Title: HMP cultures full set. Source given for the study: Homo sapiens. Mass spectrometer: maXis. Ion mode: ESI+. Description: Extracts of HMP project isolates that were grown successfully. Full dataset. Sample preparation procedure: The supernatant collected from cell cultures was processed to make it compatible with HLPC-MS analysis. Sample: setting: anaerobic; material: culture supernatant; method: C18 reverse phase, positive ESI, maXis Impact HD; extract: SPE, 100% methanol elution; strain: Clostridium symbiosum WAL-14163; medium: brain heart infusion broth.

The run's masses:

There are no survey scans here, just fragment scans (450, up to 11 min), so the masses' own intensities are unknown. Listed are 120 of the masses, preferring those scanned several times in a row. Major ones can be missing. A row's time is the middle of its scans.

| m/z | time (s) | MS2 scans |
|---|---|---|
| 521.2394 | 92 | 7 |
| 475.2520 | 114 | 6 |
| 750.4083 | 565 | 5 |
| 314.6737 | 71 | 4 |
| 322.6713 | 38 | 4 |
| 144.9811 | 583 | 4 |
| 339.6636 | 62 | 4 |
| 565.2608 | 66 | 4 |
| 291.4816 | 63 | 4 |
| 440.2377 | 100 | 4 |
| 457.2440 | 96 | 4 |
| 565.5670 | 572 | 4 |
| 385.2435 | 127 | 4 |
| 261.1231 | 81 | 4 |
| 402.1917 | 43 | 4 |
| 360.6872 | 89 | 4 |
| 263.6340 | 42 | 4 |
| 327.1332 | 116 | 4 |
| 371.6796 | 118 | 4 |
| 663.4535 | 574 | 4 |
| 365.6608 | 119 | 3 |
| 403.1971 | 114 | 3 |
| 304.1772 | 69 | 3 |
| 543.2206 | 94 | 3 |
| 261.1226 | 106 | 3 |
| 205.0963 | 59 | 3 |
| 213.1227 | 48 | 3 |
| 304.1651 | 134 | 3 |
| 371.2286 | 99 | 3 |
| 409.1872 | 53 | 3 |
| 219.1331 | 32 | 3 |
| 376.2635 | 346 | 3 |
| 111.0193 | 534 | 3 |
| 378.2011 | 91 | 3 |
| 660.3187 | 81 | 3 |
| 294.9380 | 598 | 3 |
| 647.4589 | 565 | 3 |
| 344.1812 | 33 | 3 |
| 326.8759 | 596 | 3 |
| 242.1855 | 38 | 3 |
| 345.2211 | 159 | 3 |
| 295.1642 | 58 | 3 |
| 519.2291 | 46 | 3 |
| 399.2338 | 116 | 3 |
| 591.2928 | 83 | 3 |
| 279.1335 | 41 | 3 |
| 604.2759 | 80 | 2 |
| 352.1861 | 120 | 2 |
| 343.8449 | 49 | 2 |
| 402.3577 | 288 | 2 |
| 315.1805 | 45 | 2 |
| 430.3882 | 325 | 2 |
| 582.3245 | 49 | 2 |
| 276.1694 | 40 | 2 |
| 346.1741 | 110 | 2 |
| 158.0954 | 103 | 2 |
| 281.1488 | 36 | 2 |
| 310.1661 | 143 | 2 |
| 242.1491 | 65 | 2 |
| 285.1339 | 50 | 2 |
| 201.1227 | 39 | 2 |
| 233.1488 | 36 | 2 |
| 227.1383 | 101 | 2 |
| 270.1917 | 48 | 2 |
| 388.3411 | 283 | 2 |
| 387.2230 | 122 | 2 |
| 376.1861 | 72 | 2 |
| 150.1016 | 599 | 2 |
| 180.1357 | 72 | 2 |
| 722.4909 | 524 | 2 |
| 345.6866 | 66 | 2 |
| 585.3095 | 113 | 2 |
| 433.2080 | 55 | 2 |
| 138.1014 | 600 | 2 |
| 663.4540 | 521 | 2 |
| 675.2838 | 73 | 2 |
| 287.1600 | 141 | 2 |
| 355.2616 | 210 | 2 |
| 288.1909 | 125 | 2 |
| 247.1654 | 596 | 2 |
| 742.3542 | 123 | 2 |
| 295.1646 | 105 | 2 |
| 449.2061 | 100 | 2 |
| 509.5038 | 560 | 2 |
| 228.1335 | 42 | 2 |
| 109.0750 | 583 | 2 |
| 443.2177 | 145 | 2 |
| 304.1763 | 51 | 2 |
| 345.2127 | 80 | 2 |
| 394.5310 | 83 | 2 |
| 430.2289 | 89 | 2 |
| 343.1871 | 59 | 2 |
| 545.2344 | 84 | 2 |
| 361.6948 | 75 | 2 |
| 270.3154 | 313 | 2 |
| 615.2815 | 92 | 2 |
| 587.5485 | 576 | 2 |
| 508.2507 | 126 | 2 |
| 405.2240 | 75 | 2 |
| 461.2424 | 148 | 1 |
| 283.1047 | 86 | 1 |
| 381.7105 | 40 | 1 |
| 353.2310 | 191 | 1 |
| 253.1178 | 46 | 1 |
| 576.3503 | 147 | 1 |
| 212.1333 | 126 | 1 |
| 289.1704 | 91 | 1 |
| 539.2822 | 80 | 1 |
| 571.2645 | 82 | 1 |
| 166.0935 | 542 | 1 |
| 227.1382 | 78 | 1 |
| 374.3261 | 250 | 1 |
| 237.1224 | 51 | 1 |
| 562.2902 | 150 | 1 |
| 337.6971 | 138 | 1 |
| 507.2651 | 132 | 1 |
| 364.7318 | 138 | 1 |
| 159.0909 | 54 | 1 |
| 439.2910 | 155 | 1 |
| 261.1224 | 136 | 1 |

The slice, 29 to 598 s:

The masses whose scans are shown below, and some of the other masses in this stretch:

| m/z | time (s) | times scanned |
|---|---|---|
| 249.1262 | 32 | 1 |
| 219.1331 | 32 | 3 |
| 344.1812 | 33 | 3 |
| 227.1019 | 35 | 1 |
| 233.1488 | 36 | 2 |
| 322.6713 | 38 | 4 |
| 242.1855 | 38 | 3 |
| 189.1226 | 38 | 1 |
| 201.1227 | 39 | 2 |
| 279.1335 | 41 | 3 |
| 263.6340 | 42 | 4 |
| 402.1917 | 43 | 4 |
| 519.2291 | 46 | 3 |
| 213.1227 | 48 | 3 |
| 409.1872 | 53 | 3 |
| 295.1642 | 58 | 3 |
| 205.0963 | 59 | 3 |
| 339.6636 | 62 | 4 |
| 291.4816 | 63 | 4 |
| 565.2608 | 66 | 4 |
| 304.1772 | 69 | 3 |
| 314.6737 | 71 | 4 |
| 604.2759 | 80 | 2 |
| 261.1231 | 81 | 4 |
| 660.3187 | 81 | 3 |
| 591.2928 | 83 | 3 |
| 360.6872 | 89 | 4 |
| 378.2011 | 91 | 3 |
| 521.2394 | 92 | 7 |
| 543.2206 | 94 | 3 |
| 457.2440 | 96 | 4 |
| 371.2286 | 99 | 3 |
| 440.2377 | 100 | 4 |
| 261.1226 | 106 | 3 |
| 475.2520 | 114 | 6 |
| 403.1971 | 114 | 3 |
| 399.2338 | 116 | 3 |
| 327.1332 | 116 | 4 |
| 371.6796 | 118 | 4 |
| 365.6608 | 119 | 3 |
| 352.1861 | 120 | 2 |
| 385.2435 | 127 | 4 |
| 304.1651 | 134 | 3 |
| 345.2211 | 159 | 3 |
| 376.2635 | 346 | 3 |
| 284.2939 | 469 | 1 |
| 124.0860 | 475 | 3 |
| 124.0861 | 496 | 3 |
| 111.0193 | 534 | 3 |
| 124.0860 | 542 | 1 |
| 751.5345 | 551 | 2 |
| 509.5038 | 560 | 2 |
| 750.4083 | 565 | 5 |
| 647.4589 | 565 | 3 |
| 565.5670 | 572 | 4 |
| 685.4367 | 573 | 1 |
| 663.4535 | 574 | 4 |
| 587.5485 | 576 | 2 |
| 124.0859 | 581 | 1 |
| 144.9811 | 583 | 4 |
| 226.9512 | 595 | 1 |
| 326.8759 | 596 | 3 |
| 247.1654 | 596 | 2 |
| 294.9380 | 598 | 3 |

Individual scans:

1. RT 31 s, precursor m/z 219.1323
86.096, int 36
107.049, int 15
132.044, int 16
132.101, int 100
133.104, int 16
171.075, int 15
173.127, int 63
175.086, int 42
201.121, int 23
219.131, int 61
Tentatively Serylleucine, CC(C)CC(NC(=O)C(N)CO)C(=O)O or a related isomer (C9H18N2O4, [M+H]+).
Peak formulas, by exact mass: m/z 86.096 C5H12N+; m/z 107.049 C7H7O+; m/z 132.101 C6H14NO2+; m/z 171.075 C7H11N2O3+; m/z 173.127 C8H17N2O2+; m/z 201.121 C9H17N2O3+; m/z 219.131 C9H19N2O4+ (precursor)

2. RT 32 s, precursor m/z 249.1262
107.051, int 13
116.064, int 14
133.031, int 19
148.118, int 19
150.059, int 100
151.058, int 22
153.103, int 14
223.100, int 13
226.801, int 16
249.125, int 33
Ranked ion formulas (unconfirmed): C10H21N2O3S+ 0.12.

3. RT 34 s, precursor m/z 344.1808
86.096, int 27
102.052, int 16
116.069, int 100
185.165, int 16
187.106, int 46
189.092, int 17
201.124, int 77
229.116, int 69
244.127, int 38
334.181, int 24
C15H26N3O6+; most likely C15H25N3O6 as [M+H]+. No structure assigned.
Ranked candidates for C15H25N3O6 [M+H]+: 15% Asp-Leu-Pro, CC(C)CC(NC(=O)C(N)CC(=O)O)C(=O)N1CCCC1C(=O)O; 15% Leu-Asp-Pro, CC(C)CC(N)C(=O)NC(CC(=O)O)C(=O)N1CCCC1C(=O)O; 10% Glu-Val-Pro, CC(C)C(NC(=O)C(N)CCC(=O)O)C(=O)N1CCCC1C(=O)O; 5% Asp-Ile-Pro, CCC(C)C(NC(=O)C(N)CC(=O)O)C(=O)N1CCCC1C(=O)O; 55% none of these
Peak formulas, by exact mass: m/z 86.096 C5H12N+; m/z 116.069 C5H10NO2+; m/z 185.165 C10H21N2O+; m/z 189.092 C12H13O2+; m/z 201.124 C9H17N2O3+; m/z 229.116 C10H17N2O4+; m/z 244.127 C10H18N3O4+

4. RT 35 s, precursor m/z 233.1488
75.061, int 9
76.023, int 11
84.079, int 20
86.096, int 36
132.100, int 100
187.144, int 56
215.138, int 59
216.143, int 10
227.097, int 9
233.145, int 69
Precursor loses H2O to 215.138. Low-mass fragments fit 86.096 C5H12N+.

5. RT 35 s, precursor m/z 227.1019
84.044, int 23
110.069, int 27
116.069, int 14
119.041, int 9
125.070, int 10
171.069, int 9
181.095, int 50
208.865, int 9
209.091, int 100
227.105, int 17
C10H15N2O4+; most likely C10H14N2O4 as [M+H]+. No structure assigned.
Peak formulas, by exact mass: m/z 84.044 C4H6NO+; m/z 116.069 C5H10NO2+; m/z 125.070 C6H9N2O+; m/z 181.095 C9H13N2O2+; m/z 209.091 C10H13N2O3+

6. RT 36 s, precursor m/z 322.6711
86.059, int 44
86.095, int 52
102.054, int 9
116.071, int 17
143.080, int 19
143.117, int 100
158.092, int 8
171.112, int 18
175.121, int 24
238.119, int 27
Low-mass fragments fit 116.071 C5H10NO2+, 102.054 C4H8NO2+, 86.059 C4H8NO+.

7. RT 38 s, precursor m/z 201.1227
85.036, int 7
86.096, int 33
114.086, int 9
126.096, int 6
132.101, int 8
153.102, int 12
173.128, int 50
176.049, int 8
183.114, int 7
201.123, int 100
C9H17N2O3+; most likely C9H16N2O3 as [M+H]+. No structure assigned. This scan alone may not settle the call.
Ranked candidates for C9H16N2O3 [M+H]+: 33% CC(C)CC1N=C(O)C(CO)N=C1O; 9% Cyclo-(Ile-Ser), CCC(C)C1NC(=O)C(CO)NC1=O; 3% 3-[(1R)-1-hydroxyethyl]-6-propan-2-ylpiperazine-2,5-dione, CC(C)C1NC(=O)C(C(C)O)NC1=O; 55% none of these
Peak formulas, by exact mass: m/z 86.096 C5H12N+; m/z 132.101 C6H14NO2+; m/z 153.102 C8H13N2O+; m/z 173.128 C8H17N2O2+; m/z 201.123 C9H17N2O3+ (precursor)

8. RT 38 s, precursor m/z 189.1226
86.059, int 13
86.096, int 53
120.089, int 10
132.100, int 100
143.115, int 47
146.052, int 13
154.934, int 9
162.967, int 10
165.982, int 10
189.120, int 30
Ion formula C8H17N2O3+; adduct and structure open. This scan alone may not settle the call.

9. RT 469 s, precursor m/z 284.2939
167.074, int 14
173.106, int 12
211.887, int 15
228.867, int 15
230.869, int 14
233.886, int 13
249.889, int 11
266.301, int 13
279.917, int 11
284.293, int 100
Ion formula probably C18H38NO+. Much of the strong signal is not assigned to this ion.

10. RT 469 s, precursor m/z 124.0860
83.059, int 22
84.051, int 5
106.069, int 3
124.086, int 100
Ion formula C6H10N3+; adduct and structure open. This scan alone may not settle the call.
Peak formulas, by exact mass: m/z 83.059 C4H7N2+; m/z 124.086 C6H10N3+ (precursor)

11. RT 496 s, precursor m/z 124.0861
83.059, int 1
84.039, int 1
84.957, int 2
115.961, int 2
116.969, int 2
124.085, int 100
Ion formula C6H10N3+; adduct and structure open. This scan alone may not settle the call.

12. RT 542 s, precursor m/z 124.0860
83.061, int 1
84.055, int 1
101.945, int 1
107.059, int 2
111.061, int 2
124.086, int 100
Ion formula probably C6H10N3+.
Peak formulas, by exact mass: m/z 83.061 C4H7N2+; m/z 84.055 C3H6N3+; m/z 107.059 C6H7N2+; m/z 124.086 C6H10N3+ (precursor)

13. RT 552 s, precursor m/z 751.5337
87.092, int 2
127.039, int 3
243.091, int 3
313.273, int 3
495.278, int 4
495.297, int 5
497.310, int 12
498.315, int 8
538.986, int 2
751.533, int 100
Low-mass fragments fit 127.039 C6H7O3+, 87.092 C4H11N2+.

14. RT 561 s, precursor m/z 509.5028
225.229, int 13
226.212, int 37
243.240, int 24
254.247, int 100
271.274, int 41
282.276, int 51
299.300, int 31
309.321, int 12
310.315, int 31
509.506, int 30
Likely N-[2-(tetradecanoylamino)ethyl]hexadecanamide, CCCCCCCCCCCCCCCC(=O)NCCNC(=O)CCCCCCCCCCCCC or a close isomer (C32H64N2O2, [M+H]+). This scan alone may not settle the call.
Peak formulas, by exact mass: m/z 254.247 C16H32NO+; m/z 271.274 C16H35N2O+; m/z 282.276 C18H36NO+; m/z 509.506 C32H65N2O2+ (precursor)

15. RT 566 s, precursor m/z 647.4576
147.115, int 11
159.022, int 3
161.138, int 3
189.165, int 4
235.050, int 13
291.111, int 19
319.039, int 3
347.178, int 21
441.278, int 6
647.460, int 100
Ion formula probably C42H64O3P+.
Ranked candidates for C42H63O3P [M+H]+: 34% Irgafos 168, CC(C)(C)c1ccc(OP(Oc2ccc(C(C)(C)C)cc2C(C)(C)C)Oc2ccc(C(C)(C)C)cc2C(C)(C)C)c(C(C)(C)C)c1; 66% none of these
Peak formulas, by exact mass: m/z 147.115 C11H15+; m/z 189.165 C14H21+; m/z 235.050 C12H12O3P+; m/z 647.460 C42H64O3P+ (precursor)

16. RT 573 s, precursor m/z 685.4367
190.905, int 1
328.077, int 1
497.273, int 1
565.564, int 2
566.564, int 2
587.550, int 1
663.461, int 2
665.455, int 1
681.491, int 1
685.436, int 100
Ion formula probably C42H63NaO4P+. This scan alone may not settle the call.

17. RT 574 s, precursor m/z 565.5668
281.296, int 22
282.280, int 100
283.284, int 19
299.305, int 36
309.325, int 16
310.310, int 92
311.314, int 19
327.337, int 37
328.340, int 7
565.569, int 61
Likely N-[2-(hexadecanoylamino)ethyl]octadecanamide, CCCCCCCCCCCCCCCCCC(=O)NCCNC(=O)CCCCCCCCCCCCCCC or a close isomer (C36H72N2O2, [M+H]+).
Peak formulas, by exact mass: m/z 281.296 C18H37N2+; m/z 282.280 C18H36NO+; m/z 299.305 C18H39N2O+; m/z 309.325 C20H41N2+; m/z 310.310 C20H40NO+; m/z 327.337 C20H43N2O+; m/z 565.569 C36H73N2O2+ (precursor)

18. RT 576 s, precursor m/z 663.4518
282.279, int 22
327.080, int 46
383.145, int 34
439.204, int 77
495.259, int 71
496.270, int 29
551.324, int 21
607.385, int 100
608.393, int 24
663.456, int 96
Tentatively Tris(2,4-di-tert-butylphenyl)phosphate, CC(C)(C)c1ccc(OP(=O)(Oc2ccc(C(C)(C)C)cc2C(C)(C)C)Oc2ccc(C(C)(C)C)cc2C(C)(C)C)c(C(C)(C)C)c1 (C42H63O4P, [M+H]+).
Ranked candidates for C42H63O4P [M+H]+: 55% Tris(2,4-di-tert-butylphenyl)phosphate, CC(C)(C)c1ccc(OP(=O)(Oc2ccc(C(C)(C)C)cc2C(C)(C)C)Oc2ccc(C(C)(C)C)cc2C(C)(C)C)c(C(C)(C)C)c1; 8% tris(2,5-ditert-butylphenyl) phosphate, CC(C)(C)c1ccc(C(C)(C)C)c(OP(=O)(Oc2cc(C(C)(C)C)ccc2C(C)(C)C)Oc2cc(C(C)(C)C)ccc2C(C)(C)C)c1; 6% tris(3,4-ditert-butylphenyl) phosphate, CC(C)(C)c1ccc(OP(=O)(Oc2ccc(C(C)(C)C)c(C(C)(C)C)c2)Oc2ccc(C(C)(C)C)c(C(C)(C)C)c2)cc1C(C)(C)C; 4% tris(3,5-ditert-butylphenyl) phosphate, CC(C)(C)c1cc(OP(=O)(Oc2cc(C(C)(C)C)cc(C(C)(C)C)c2)Oc2cc(C(C)(C)C)cc(C(C)(C)C)c2)cc(C(C)(C)C)c1; 4% tris(2,6-ditert-butylphenyl) phosphate, CC(C)(C)c1cccc(C(C)(C)C)c1OP(=O)(Oc1c(C(C)(C)C)cccc1C(C)(C)C)Oc1c(C(C)(C)C)cccc1C(C)(C)C; 23% none of these
Peak formulas, by exact mass: m/z 439.204 C26H32O4P+; m/z 496.270 C30H41O4P+•; m/z 551.324 C34H48O4P+; m/z 607.385 C38H56O4P+; m/z 608.393 C38H57O4P+•; m/z 663.456 C42H64O4P+ (precursor)

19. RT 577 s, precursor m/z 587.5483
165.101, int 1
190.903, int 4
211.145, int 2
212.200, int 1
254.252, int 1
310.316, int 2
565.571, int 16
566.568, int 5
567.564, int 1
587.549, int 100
Appears at about the same time as scan 17, and together they fit one molecule, C36H72N2O2, as [M+H]+ there and [M+Na]+ here. The ion is then C36H72N2NaO2+.

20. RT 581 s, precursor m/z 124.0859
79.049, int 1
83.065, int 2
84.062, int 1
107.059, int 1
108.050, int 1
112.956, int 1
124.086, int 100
Ion formula C6H10N3+; adduct and structure open. This scan alone may not settle the call.

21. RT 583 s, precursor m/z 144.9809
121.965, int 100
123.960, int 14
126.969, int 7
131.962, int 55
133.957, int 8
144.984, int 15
Likely inorganic or metal-containing ion.

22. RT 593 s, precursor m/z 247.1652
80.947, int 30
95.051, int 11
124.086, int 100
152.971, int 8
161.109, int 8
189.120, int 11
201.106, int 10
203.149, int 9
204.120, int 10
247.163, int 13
Ion formula probably C12H19N6+. This scan alone may not settle the call.
Peak formulas, by exact mass: m/z 124.086 C6H10N3+; m/z 247.163 C12H19N6+ (precursor)

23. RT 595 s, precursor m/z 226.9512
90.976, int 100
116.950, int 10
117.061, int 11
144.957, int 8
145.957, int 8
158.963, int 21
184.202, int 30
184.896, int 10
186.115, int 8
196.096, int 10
Likely salt cluster ion.

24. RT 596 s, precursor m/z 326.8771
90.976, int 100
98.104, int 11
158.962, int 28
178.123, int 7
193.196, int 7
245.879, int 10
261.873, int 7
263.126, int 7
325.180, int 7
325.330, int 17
Reads as salt cluster ion (C2H4O4Cl2F3Na3K+). This scan alone may not settle the call.

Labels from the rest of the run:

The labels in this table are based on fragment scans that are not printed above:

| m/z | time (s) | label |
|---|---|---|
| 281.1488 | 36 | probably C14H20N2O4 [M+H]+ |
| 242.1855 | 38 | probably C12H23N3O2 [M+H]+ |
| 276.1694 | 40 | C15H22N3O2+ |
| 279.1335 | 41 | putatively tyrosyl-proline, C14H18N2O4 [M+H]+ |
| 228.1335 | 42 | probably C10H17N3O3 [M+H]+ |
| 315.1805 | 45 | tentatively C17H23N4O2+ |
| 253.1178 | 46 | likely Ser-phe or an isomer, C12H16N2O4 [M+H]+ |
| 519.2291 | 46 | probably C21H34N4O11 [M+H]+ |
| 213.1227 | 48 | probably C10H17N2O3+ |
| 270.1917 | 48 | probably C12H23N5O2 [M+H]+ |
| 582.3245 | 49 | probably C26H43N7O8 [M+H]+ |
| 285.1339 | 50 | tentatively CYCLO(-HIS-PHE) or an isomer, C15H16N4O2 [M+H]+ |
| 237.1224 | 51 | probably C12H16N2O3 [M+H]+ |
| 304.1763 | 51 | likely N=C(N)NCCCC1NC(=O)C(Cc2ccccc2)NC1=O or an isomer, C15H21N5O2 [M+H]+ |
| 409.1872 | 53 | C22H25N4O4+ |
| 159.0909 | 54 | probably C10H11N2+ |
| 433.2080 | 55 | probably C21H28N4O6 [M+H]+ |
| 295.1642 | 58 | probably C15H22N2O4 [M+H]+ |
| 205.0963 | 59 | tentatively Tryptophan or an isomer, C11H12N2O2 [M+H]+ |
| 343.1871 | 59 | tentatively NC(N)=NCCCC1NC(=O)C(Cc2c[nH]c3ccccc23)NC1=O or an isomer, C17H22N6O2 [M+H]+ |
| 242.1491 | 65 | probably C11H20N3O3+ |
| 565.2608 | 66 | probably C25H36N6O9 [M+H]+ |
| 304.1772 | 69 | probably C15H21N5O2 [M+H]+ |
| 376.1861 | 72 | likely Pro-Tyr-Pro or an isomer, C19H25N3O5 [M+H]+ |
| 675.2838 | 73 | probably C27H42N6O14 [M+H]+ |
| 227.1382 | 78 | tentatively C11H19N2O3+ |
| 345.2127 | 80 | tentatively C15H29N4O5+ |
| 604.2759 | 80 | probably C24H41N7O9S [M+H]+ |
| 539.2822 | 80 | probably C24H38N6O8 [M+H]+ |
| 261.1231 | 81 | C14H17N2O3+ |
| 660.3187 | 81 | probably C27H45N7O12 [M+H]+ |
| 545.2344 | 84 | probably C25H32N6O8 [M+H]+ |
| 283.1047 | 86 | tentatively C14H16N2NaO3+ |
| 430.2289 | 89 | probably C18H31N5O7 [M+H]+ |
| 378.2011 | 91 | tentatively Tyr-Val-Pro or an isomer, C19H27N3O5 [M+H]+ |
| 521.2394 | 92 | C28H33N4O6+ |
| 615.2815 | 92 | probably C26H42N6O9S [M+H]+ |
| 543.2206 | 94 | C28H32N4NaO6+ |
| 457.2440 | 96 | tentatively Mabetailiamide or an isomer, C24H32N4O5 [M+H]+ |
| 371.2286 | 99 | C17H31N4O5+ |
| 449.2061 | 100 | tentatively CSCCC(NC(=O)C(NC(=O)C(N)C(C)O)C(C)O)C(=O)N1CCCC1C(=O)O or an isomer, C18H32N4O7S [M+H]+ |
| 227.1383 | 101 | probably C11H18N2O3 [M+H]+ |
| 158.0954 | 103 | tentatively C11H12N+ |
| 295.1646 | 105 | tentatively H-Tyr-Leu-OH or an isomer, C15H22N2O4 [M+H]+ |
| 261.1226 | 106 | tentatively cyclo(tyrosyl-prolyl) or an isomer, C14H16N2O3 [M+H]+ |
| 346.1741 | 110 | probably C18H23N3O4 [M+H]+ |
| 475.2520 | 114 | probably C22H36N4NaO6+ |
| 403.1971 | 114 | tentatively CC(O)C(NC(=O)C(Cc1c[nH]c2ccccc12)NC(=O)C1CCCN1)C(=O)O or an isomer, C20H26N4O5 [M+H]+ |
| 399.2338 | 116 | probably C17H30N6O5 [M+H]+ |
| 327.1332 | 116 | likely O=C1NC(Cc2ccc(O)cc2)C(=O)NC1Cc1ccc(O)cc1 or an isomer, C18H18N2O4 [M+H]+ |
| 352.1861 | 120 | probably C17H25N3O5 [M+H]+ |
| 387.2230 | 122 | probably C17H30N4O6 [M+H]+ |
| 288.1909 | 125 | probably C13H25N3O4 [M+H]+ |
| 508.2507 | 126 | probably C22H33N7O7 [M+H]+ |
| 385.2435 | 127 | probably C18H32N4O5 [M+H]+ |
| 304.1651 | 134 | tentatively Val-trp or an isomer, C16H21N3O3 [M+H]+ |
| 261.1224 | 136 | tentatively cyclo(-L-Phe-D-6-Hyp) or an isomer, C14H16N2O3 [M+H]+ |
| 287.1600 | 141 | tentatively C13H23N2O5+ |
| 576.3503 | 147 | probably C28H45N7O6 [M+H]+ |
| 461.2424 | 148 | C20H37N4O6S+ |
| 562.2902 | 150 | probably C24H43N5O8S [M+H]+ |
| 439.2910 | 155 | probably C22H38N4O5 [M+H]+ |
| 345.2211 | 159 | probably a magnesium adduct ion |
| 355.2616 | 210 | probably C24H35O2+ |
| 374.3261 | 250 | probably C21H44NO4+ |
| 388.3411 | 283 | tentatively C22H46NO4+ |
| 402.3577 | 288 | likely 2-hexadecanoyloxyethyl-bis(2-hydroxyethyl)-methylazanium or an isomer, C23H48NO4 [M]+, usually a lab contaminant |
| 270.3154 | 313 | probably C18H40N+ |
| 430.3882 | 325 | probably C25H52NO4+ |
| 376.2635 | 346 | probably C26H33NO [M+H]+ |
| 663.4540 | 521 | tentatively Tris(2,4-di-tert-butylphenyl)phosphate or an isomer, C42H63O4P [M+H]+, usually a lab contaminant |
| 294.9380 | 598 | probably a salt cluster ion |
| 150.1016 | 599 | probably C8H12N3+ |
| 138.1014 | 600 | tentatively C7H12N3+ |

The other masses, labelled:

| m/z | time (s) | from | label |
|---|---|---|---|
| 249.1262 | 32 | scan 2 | unknown |
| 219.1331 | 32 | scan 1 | tentatively Serylleucine or an isomer, C9H18N2O4 [M+H]+ |
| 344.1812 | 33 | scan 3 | probably C15H25N3O6 [M+H]+ |
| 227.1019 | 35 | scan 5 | probably C10H14N2O4 [M+H]+ |
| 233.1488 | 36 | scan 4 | unknown |
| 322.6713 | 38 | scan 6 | unknown |
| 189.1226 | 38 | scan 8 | probably C8H17N2O3+ |
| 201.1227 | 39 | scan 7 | probably C9H16N2O3 [M+H]+ |
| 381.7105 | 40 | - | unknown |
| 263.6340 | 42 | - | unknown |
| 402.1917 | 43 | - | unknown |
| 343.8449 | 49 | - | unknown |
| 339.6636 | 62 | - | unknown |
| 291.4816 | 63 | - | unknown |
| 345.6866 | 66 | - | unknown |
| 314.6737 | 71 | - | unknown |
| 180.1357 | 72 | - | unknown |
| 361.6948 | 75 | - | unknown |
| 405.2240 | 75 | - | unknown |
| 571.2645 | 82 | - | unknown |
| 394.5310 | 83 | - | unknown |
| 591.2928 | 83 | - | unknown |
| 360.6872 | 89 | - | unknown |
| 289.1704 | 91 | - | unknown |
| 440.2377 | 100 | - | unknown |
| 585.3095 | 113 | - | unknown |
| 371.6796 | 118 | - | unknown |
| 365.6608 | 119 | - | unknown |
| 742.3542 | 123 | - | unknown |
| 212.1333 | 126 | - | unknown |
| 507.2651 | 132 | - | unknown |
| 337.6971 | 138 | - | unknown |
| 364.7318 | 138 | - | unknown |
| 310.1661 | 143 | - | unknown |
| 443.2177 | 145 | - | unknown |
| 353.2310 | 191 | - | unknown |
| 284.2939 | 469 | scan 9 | tentatively C18H38NO+ (the spectrum may be mixed) |
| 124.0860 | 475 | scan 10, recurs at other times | probably C6H10N3+ (perhaps background, or a peak's tail) |
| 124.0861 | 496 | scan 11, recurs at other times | probably C6H10N3+ (perhaps background, or a peak's tail) |
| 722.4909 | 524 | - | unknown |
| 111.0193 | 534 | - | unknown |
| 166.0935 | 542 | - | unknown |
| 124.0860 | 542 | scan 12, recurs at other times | tentatively C6H10N3+ (perhaps background, or a peak's tail) |
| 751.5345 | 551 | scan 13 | unknown |
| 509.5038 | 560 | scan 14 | likely N-[2-(tetradecanoylamino)ethyl]hexadecanamide or an isomer, C32H64N2O2 [M+H]+, usually a lab contaminant |
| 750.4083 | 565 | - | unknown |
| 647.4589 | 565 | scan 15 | tentatively C42H64O3P+ |
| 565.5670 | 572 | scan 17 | likely N-[2-(hexadecanoylamino)ethyl]octadecanamide or an isomer, C36H72N2O2 [M+H]+, usually a lab contaminant |
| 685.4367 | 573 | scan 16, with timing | probably [M+Na]+ of the molecule that gives 663.4535 (tentatively Tris(2,4-di-tert-butylphenyl)phosphate), usually a lab contaminant |
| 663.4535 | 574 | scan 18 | tentatively Tris(2,4-di-tert-butylphenyl)phosphate, C42H63O4P [M+H]+, usually a lab contaminant |
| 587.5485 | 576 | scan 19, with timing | probably [M+Na]+ of the molecule that gives 565.5670 (likely N-[2-(hexadecanoylamino)ethyl]octadecanamide or an isomer), usually a lab contaminant |
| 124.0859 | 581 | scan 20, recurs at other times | probably C6H10N3+ (perhaps background, or a peak's tail) |
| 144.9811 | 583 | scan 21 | probably an inorganic or metal-containing ion |
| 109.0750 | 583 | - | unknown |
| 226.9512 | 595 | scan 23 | probably a salt cluster ion |
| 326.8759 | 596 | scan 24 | probably a salt cluster ion |
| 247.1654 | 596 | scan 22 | tentatively C12H19N6+ |

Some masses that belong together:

- At 572 s, 2 masses probably come from one molecule, likely N-[2-(hexadecanoylamino)ethyl]octadecanamide or an isomer (C36H72N2O2), usually a lab contaminant: 565.5670 [M+H]+ and 587.5485 [M+Na]+.
- At 574 s, 2 masses probably come from one molecule, tentatively Tris(2,4-di-tert-butylphenyl)phosphate (C42H63O4P), usually a lab contaminant: 663.4535 [M+H]+ and 685.4367 [M+Na]+.